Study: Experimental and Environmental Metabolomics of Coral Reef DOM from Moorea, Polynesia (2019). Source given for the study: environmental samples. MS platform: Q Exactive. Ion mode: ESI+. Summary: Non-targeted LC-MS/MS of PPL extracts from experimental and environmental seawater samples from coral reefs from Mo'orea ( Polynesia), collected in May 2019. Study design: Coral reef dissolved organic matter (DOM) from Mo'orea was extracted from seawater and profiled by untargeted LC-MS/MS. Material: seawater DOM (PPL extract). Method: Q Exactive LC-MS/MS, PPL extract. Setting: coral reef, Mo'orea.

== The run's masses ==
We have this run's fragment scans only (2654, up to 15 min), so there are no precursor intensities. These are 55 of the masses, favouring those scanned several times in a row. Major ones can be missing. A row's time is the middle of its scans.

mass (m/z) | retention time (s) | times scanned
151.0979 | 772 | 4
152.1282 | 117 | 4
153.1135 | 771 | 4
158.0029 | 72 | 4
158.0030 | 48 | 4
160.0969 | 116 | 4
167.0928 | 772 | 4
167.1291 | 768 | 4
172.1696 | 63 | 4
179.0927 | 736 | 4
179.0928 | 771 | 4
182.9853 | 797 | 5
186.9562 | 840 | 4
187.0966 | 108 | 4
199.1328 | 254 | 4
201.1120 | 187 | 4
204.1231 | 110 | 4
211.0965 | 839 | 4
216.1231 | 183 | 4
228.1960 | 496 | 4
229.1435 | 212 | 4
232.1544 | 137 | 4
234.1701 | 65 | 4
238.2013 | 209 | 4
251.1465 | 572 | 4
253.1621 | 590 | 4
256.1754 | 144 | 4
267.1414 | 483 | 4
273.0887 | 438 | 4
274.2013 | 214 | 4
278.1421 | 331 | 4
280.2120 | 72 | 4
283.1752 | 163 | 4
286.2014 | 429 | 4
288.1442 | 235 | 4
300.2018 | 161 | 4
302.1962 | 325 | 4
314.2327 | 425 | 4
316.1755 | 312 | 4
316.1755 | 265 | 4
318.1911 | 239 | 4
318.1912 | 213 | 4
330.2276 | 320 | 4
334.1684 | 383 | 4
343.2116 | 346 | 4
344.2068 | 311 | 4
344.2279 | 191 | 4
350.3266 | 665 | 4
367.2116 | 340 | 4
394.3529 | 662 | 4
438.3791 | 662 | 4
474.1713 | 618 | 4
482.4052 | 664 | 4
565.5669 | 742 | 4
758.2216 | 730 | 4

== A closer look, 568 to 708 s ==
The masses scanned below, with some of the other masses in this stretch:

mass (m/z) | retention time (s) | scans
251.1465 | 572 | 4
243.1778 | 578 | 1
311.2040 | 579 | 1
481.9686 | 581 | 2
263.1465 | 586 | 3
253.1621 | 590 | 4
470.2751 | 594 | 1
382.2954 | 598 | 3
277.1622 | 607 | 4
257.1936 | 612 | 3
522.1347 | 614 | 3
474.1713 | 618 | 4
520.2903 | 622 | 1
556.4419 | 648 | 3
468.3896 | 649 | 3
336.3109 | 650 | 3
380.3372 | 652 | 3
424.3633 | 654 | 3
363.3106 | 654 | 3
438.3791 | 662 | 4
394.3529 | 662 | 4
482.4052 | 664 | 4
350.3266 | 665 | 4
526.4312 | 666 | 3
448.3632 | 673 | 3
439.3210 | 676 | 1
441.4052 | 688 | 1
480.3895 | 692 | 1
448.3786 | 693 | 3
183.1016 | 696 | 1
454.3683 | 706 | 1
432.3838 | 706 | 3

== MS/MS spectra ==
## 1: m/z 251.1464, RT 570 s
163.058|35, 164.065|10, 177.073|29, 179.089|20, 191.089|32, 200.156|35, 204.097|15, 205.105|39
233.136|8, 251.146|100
Tentative composition C15H23OS+. Confidence 0.87.
Assigned peaks:
163.058 C10H11S+ (loss of C5H12O)
164.065 C10H12S+•
177.073 C11H13S+ (loss of C4H10O)
179.089 C11H15S+ (loss of C4H8O)
191.089 C12H15S+ (loss of C3H8O)
200.156 C15H20+•
204.097 C13H16S+•
205.105 C13H17S+ (loss of C2H6O)
233.136 C15H21S+ (loss of H2O)
251.146 C15H23OS+ (precursor)

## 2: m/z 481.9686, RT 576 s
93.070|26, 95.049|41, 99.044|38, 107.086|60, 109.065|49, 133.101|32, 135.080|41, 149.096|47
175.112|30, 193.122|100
Low-mass fragments fit 149.096 C10H13O+, 135.080 C9H11O+, 109.065 C7H9O+, 107.086 C8H11+, 99.044 C5H7O2+, 95.049 C6H7O+, 93.070 C7H9+.

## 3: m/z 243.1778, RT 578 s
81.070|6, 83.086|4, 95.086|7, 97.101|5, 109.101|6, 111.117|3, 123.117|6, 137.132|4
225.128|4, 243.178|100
Likely formula C14H26OS ([M+H]+, ion C14H27OS+). Confidence 0.75.
Assigned peaks:
81.070 C6H9+
83.086 C6H11+
95.086 C7H11+
97.101 C7H13+
109.101 C8H13+
111.117 C8H15+
123.117 C9H15+
137.132 C10H17+
243.178 C14H27OS+ (precursor)

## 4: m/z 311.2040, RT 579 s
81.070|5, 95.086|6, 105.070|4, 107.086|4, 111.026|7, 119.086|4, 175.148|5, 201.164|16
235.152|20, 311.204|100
Formula only (level 4): ion C18H31O2S+; adduct uncertain.
Assigned peaks:
81.070 C6H9+
95.086 C7H11+
105.070 C8H9+
107.086 C8H11+
111.026 C6H7S+
119.086 C9H11+
175.148 C13H19+
201.164 C15H21+
235.152 C15H23S+ (loss of C3H8O2)
311.204 C18H31O2S+ (precursor)

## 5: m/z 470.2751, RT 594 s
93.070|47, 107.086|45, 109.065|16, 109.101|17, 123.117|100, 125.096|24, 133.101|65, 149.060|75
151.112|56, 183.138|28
Likely formula C24H36O8 ([M+NH4]+, ion C24H40NO8+). Confidence 0.96.
Assigned peaks:
93.070 C7H9+
107.086 C8H11+
109.065 C7H9O+
109.101 C8H13+
123.117 C9H15+
125.096 C8H13O+
149.060 C9H9O2+
151.112 C10H15O+
183.138 C11H19O2+

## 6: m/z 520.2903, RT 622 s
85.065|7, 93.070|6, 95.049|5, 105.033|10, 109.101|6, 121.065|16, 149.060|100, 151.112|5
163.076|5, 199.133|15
Tentative composition C28H42NO8+. Confidence 0.63.
Assigned peaks:
85.065 C5H9O+
93.070 C7H9+
95.049 C6H7O+
105.033 C7H5O+
109.101 C8H13+
121.065 C8H9O+
149.060 C9H9O2+
151.112 C10H15O+
163.076 C10H11O2+
199.133 C11H19O3+

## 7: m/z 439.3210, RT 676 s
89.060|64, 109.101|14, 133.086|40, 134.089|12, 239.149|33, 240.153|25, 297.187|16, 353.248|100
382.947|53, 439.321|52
Composition C29H43O3+; not identified further. A better scan would help confirm this. Confidence 0.95.
Assigned peaks:
109.101 C8H13+
353.248 C24H33O2+ (loss of C5H10O)
439.321 C29H43O3+ (precursor)

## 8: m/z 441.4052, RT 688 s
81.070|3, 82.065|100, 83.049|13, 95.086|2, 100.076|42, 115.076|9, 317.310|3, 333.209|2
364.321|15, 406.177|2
Tentative composition C26H53N2O3+. Confidence 0.59.
Assigned peaks:
82.065 C5H8N+
83.049 C5H7O+
100.076 C5H10NO+
115.076 C6H11O2+
364.321 C23H42NO2+

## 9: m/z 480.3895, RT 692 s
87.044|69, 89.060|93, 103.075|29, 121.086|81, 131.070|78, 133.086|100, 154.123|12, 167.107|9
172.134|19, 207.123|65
Likely formula C25H50O7 ([M+NH4]+, ion C25H54NO7+). Confidence 0.93.
Assigned peaks:
87.044 C4H7O2+
103.075 C5H11O2+
131.070 C6H11O3+
154.123 C9H16NO+
167.107 C10H15O2+
172.134 C9H18NO2+
207.123 C9H19O5+

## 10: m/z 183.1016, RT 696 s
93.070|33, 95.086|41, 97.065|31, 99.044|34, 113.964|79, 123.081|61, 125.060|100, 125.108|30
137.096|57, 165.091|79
Likely formula C10H14O3 ([M+H]+, ion C10H15O3+). Confidence 0.80.
Assigned peaks:
93.070 C7H9+ (loss of C3H6O3)
95.086 C7H11+ (loss of C3H4O3)
97.065 C6H9O+ (loss of C4H6O2)
99.044 C5H7O2+ (loss of C5H8O)
125.060 C7H9O2+ (loss of C3H6O)
137.096 C9H13O+ (loss of CH2O2)
165.091 C10H13O2+ (loss of H2O)

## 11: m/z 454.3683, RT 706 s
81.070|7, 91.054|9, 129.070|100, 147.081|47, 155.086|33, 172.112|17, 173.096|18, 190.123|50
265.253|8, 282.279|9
Tentative composition C30H48NO2+. Confidence 0.75.
Assigned peaks:
81.070 C6H9+
91.054 C7H7+
129.070 C10H9+
147.081 C10H11O+
155.086 C12H11+
172.112 C12H14N+
173.096 C12H13O+
190.123 C12H16NO+
265.253 C18H33O+
282.279 C18H36NO+

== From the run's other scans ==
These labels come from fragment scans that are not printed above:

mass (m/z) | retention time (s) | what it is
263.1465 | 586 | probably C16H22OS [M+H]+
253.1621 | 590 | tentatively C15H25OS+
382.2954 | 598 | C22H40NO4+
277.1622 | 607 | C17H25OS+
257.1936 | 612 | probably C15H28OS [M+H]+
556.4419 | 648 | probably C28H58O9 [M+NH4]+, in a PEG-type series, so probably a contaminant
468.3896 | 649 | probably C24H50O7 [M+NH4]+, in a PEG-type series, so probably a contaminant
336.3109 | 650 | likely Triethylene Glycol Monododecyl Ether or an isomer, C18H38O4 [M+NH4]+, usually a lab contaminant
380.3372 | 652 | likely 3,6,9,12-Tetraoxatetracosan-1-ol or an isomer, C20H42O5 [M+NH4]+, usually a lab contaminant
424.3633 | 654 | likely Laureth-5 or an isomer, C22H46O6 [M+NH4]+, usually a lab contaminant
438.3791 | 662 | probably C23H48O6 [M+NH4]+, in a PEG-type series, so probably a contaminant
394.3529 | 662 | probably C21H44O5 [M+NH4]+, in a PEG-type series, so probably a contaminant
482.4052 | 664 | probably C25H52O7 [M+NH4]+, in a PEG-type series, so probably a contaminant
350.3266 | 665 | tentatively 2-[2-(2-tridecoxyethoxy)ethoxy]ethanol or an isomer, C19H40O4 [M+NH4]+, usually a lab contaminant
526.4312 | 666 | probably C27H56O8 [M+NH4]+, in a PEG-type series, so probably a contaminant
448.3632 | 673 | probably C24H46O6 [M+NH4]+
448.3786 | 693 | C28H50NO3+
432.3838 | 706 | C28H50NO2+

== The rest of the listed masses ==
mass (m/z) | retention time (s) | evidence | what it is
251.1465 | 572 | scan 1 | tentatively C15H23OS+
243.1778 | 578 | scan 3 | probably C14H26OS [M+H]+
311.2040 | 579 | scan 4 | C18H31O2S+
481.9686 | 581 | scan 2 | no label
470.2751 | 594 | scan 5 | probably C24H36O8 [M+NH4]+
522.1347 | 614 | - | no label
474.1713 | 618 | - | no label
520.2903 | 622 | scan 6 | tentatively C28H42NO8+
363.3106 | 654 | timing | probably [M+H]+ of the molecule that gives 380.3372 (likely 3,6,9,12-Tetraoxatetracosan-1-ol or an isomer), usually a lab contaminant
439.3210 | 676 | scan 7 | probably C29H43O3+
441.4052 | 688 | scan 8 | tentatively C26H53N2O3+
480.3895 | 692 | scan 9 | probably C25H50O7 [M+NH4]+
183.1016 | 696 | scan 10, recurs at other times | probably C10H14O3 [M+H]+ (perhaps background, or a peak's tail)
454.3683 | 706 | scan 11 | tentatively C30H48NO2+

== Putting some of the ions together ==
- At 652 s, 2 masses probably come from one molecule, likely 3,6,9,12-Tetraoxatetracosan-1-ol or an isomer (C20H42O5), usually a lab contaminant: 380.3372 [M+NH4]+ and 363.3106 [M+H]+.